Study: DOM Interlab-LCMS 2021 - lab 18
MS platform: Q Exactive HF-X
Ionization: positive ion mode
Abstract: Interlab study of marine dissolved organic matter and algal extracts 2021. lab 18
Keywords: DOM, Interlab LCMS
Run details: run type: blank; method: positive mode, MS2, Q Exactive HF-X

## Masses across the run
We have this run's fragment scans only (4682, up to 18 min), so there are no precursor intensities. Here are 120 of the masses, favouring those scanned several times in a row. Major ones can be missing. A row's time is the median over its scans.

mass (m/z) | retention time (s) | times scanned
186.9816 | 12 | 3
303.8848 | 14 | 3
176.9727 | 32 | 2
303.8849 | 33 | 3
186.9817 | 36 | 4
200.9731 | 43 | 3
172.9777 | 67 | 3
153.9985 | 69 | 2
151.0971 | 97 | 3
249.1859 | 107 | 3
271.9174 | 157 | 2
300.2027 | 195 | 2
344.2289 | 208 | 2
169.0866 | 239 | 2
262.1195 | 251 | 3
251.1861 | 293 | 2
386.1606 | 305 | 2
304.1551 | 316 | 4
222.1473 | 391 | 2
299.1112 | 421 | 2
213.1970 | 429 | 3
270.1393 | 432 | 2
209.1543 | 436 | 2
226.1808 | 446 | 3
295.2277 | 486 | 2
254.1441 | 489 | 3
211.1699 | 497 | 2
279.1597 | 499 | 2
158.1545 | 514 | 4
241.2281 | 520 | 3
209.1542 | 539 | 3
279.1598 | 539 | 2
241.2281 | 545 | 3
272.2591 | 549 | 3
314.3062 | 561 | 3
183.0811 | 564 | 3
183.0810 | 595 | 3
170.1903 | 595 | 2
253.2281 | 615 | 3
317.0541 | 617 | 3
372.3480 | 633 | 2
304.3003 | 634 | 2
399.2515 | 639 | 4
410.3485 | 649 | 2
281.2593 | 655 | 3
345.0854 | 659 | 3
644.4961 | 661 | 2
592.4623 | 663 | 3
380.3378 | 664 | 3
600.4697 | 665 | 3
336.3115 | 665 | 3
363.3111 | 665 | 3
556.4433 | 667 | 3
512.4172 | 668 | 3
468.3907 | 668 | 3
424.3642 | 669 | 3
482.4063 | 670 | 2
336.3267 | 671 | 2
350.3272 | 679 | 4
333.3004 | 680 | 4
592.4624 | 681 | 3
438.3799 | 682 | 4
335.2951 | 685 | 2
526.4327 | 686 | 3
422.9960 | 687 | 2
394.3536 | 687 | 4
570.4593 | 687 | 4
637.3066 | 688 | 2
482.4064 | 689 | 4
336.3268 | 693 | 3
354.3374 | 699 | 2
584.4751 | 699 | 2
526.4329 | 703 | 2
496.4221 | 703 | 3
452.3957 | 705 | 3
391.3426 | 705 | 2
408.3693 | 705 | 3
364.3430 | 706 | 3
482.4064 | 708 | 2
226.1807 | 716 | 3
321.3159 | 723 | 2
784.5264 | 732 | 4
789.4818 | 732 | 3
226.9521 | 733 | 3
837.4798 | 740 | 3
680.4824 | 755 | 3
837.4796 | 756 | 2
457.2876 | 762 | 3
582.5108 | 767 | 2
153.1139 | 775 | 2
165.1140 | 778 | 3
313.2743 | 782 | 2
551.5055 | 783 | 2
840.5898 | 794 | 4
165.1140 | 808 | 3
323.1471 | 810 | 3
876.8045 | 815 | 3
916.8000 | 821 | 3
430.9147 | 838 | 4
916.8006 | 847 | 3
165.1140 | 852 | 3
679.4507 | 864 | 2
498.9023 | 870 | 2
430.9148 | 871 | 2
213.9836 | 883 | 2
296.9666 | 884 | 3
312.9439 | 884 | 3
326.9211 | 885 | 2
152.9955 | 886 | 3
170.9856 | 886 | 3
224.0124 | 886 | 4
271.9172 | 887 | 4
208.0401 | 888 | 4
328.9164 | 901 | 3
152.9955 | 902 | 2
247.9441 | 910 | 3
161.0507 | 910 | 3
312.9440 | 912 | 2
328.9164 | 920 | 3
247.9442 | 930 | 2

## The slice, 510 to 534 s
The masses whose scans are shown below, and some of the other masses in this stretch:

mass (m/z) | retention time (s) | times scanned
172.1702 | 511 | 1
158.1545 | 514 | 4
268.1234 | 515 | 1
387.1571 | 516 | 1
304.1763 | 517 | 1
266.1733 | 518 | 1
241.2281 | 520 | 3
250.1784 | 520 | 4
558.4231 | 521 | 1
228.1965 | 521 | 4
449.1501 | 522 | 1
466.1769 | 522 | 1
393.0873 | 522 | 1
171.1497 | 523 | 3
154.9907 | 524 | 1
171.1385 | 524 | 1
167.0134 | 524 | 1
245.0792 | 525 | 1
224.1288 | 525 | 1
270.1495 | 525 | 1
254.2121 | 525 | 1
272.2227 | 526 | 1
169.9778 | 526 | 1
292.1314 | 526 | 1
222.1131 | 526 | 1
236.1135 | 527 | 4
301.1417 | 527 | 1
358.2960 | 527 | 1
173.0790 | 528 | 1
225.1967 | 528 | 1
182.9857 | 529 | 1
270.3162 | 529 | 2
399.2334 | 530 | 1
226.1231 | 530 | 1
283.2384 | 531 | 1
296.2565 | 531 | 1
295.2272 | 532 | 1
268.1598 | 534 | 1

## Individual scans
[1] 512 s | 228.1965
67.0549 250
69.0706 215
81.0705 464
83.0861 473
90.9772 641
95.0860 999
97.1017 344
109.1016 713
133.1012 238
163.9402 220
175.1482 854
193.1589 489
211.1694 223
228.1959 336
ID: Ion formula C13H26NO2+; adduct and structure open.

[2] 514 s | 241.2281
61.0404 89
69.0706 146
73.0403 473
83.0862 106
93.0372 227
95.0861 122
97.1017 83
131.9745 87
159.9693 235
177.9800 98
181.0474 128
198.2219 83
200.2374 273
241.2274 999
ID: Mass differences fit HNCO to 198.2219. Ion formula probably C14H29N2O+. The call may need more than this one scan.

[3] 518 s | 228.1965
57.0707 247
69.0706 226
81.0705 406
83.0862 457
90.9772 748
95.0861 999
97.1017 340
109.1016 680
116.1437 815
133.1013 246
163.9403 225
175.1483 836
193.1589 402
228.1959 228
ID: Assigned product ions: 175.1483 C13H19+, 116.1437 C7H18N+, 109.1016 C8H13+, 95.0861 C7H11+, 83.0862 C6H11+, 81.0705 C6H9+. Ion formula C13H26NO2+; adduct and structure open.

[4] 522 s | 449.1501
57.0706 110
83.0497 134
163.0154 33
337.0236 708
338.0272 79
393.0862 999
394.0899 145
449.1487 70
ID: Low-mass fragments fit 83.0497 C5H7O+, 57.0706 C4H9+.

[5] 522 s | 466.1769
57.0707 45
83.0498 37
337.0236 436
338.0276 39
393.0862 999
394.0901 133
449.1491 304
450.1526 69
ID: No confident match or formula.

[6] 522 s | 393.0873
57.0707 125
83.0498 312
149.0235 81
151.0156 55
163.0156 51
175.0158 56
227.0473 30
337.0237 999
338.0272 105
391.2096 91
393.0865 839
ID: Mass differences fit C4H8 to 337.0237. Low-mass fragments fit 83.0498 C5H7O+, 57.0707 C4H9+. Tentative formulas, best first: C15H23O8P2+ 0.26.

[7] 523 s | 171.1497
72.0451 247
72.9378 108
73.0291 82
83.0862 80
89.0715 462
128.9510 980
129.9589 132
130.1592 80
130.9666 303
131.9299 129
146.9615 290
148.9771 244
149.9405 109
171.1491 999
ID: Ion formula probably C9H19N2O+. The call may need more than this one scan.

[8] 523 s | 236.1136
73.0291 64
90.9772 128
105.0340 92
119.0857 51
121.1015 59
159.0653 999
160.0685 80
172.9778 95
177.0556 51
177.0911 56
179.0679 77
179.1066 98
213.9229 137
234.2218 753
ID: Peaks explained: 159.0653 C7H11O4+, 105.0340 C7H5O+. Tentatively triacetin, CC(=O)OCC(COC(C)=O)OC(C)=O (C9H14O6, [M+NH4]+).

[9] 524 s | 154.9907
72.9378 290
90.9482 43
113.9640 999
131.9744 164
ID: Reads as inorganic or metal-containing ion.

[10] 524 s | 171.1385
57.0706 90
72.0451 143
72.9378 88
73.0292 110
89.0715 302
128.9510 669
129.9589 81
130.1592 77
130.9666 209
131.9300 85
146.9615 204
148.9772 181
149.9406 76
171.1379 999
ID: Assigned ions: 73.0292 C3H5O2+, 57.0706 C4H9+. Ion formula probably C10H19O2+.

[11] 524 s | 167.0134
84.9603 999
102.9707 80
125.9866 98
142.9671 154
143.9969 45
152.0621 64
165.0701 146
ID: Reads as inorganic or metal-containing ion.

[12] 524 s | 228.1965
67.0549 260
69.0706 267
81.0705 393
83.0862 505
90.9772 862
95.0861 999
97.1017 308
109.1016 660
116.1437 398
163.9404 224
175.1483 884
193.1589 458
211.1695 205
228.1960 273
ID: Fragment formulas: 175.1483 C13H19+, 95.0861 C7H11+. Ion formula C13H26NO2+; adduct and structure open.

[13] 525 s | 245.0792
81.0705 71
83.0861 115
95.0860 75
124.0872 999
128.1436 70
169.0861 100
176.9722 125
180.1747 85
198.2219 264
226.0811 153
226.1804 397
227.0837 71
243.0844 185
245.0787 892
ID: Low-mass fragments fit 124.0872 C6H10N3+, 95.0860 C7H11+, 83.0861 C6H11+, 81.0705 C6H9+.

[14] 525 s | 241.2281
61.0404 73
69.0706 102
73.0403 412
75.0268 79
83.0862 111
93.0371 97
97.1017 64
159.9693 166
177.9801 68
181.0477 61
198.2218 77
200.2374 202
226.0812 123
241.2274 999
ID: Mass differences fit HNCO to 198.2218. Ion formula probably C14H29N2O+. The call may need more than this one scan.

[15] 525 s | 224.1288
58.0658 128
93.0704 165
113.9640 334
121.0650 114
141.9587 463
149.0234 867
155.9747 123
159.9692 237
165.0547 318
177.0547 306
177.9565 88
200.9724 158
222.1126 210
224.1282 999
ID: Mass differences fit C3H9N to 165.0547. Ion formula probably C12H18NO3+. This ion alone may not settle the call. Much of the strong signal is not assigned to this ion.

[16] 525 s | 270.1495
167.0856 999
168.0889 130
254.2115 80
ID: Ion formula C17H20NO2+; adduct and structure open.
Chance of each structure for C17H16O2 [M+NH4]+: 0.18 benzhydryl 2-methylprop-2-enoate, C=C(C)C(=O)OC(c1ccccc1)c1ccccc1; 0.05 benzhydryl cyclopropanecarboxylate, O=C(OC(c1ccccc1)c1ccccc1)C1CC1; 0.05 (4-phenylphenyl)methyl 2-methylprop-2-enoate, C=C(C)C(=O)OCc1ccc(-c2ccccc2)cc1; 0.05 benzhydryl (Z)-but-2-enoate, CC=CC(=O)OC(c1ccccc1)c1ccccc1; 0.04 (4-phenylphenyl)methyl but-2-enoate, CC=CC(=O)OCc1ccc(-c2ccccc2)cc1; 0.63 other

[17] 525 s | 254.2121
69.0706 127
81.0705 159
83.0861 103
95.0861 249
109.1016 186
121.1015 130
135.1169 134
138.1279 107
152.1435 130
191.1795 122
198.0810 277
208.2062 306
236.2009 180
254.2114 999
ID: Fragments: 236.2009 C15H26NO+, 208.2062 C14H26N+, 109.1016 C8H13+, 95.0861 C7H11+. Ion formula C15H28NO2+; adduct and structure open.

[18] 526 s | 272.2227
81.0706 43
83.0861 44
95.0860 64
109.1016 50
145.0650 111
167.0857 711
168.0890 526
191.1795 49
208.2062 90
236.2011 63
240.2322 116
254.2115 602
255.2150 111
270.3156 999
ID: Mass differences fit H2O to 254.2115. Peaks explained: 254.2115 C15H28NO2+, 208.2062 C14H26N+. Ion formula C15H30NO3+; adduct and structure open. Much of the strong signal is not assigned to this ion.

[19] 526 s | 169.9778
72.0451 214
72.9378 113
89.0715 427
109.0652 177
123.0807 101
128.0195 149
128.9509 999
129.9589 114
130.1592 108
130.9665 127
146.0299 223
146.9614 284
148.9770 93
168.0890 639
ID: Likely iron adduct ion: FeC4H6N2O2+.

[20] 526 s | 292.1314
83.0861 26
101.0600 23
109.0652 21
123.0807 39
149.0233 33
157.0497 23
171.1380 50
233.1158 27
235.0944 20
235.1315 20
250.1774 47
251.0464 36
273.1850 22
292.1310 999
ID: Ion formula C17H19NNaO2+; adduct and structure open. This ion alone may not settle the call.

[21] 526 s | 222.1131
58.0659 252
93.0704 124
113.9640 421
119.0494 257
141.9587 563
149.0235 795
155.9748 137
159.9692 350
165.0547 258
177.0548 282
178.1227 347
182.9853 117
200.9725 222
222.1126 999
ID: Mass differences fit CO2 to 178.1227, C2H7N to 177.0548, C5H7NO3 to 93.0704. Ion formula C12H16NO3+; adduct and structure open. A better scan would help confirm this.
Chance of each structure for C12H16NO3 [M]+: 0.09 C[N+](C)(C)CC(=O)c1ccc(C(=O)O)cc1 (in silico); 0.03 [2-(1,3-benzodioxol-5-yl)-2-oxoethyl]-trimethylazanium, C[N+](C)(C)CC(=O)c1ccc2c(c1)OCO2; 0.88 other

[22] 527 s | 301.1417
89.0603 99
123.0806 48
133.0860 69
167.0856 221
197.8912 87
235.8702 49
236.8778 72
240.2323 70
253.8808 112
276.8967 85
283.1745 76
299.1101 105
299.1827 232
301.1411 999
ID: Ion formula C16H22NaO4+; adduct and structure open. This ion alone may not settle the call.

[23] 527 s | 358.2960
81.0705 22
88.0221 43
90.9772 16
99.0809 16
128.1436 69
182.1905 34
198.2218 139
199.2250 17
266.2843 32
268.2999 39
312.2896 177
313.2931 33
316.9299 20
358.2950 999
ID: Mass differences fit CH2O2 to 312.2896. Assigned product ions: 268.2999 C18H38N+, 266.2843 C18H36N+, 198.2218 C13H28N+, 182.1905 C12H24N+, 128.1436 C8H18N+, 81.0705 C6H9+. Ion formula C20H40NO4+; adduct and structure open.

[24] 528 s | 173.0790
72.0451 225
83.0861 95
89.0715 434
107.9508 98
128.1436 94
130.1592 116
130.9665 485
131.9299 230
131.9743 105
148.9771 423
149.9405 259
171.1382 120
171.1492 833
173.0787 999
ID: Unassigned.

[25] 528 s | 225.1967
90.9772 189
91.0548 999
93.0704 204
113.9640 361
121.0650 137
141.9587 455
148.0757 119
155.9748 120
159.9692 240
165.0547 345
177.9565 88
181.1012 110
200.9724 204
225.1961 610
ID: Ion formula probably C13H25N2O+. The call may need more than this one scan.

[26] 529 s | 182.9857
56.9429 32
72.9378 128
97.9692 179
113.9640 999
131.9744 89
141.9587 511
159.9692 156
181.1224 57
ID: Reads as inorganic or metal-containing ion.

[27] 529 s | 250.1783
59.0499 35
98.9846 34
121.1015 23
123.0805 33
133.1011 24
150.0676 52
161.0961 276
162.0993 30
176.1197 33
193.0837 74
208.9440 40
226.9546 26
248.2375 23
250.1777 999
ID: Ion formula C13H25NNaO2+; adduct and structure open. This ion alone may not settle the call.

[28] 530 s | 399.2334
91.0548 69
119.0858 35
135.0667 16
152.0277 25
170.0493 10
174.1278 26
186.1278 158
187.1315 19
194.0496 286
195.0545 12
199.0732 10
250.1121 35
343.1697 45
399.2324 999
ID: Low-mass fragments fit 174.1278 C12H16N+, 135.0667 C6H7N4+, 119.0858 C9H11+, 91.0548 C7H7+. Often a marker: 91.0548 (benzyl or tropylium); isomers are possible.

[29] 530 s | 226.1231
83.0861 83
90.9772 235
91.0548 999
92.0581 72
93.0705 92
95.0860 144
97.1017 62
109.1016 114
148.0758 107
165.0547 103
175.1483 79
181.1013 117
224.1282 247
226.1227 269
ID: Assigned ions: 95.0860 C7H11+, 91.0548 C7H7+. C15H16NO+; most likely C15H15NO as [M+H]+. No structure assigned.

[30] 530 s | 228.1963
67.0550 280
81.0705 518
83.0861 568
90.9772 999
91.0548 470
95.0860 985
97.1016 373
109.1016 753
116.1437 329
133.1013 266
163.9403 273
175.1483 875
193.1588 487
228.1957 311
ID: Mass differences fit H2O + NH3 to 193.1588. Fragments: 175.1483 C13H19+, 109.1016 C8H13+, 95.0860 C7H11+. Ion formula C13H26NO2+; adduct and structure open.

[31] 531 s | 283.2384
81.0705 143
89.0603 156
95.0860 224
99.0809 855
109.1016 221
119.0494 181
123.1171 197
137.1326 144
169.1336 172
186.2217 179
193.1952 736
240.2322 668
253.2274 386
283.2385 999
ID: Mass differences fit CH2O to 253.2274, HNCO to 240.2322. Fragment formulas: 193.1952 C14H25+, 99.0809 C6H11O+. C16H31N2O2+; most likely C16H30N2O2 as [M+H]+. No structure assigned.

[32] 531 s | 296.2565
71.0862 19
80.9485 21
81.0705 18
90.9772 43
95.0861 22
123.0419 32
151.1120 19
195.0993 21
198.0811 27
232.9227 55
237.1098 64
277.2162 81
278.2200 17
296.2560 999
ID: Ion formula probably C16H35NNaO2+. This ion alone may not settle the call.

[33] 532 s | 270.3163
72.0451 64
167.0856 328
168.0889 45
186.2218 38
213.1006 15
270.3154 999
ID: Ion formula probably C18H40N+.

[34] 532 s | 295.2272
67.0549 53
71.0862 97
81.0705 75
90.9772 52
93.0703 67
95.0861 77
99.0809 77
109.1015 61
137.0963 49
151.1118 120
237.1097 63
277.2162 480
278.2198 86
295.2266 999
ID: Mass differences fit H2O to 277.2162. Fragment formulas: 151.1118 C10H15O+, 71.0862 C5H11+. Ion formula C18H31O3+; adduct and structure open.

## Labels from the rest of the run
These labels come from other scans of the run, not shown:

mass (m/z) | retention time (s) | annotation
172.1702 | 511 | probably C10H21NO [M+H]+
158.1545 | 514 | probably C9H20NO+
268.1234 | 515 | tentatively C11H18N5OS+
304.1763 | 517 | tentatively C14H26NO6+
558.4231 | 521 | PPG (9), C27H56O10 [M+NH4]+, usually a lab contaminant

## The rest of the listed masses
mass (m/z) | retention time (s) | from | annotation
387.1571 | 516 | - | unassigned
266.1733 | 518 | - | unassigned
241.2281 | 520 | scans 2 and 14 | tentatively C14H29N2O+
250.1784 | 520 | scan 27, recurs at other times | probably C13H25NNaO2+ (perhaps background, or a peak's tail)
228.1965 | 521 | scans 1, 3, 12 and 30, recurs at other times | C13H26NO2+ (perhaps background, or a peak's tail)
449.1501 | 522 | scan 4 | unassigned
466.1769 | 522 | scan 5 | unassigned
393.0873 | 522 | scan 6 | unassigned
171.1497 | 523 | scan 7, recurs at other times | tentatively C9H19N2O+ (perhaps background, or a peak's tail)
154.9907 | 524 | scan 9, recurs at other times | probably an inorganic or metal-containing ion (perhaps background, or a peak's tail)
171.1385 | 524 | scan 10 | tentatively C10H19O2+
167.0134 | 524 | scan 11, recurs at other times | probably an inorganic or metal-containing ion (perhaps background, or a peak's tail)
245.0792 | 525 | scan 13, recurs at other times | unassigned (perhaps background, or a peak's tail)
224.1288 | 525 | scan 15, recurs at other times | tentatively C12H18NO3+ (the spectrum may be mixed) (perhaps background, or a peak's tail)
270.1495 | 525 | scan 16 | C17H20NO2+
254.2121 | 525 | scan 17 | C15H28NO2+
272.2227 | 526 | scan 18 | probably C15H30NO3+ (the spectrum may be mixed)
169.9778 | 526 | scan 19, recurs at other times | probably an iron adduct ion (perhaps background, or a peak's tail)
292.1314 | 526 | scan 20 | probably C17H19NNaO2+
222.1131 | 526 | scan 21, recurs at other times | probably C12H16NO3+ (perhaps background, or a peak's tail)
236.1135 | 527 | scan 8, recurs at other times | tentatively triacetin, C9H14O6 [M+NH4]+ (perhaps background, or a peak's tail)
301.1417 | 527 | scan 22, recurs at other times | probably C16H22NaO4+ (perhaps background, or a peak's tail)
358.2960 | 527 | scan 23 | C20H40NO4+
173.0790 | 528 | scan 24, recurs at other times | unassigned (perhaps background, or a peak's tail)
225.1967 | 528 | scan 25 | tentatively C13H25N2O+
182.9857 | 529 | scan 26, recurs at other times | probably an inorganic or metal-containing ion (perhaps background, or a peak's tail)
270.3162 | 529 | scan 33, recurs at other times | tentatively C18H40N+ (perhaps background, or a peak's tail)
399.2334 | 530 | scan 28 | unassigned
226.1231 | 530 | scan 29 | probably C15H15NO [M+H]+
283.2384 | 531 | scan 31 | probably C16H30N2O2 [M+H]+
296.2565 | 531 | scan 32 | tentatively C16H35NNaO2+
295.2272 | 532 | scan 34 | C18H31O3+
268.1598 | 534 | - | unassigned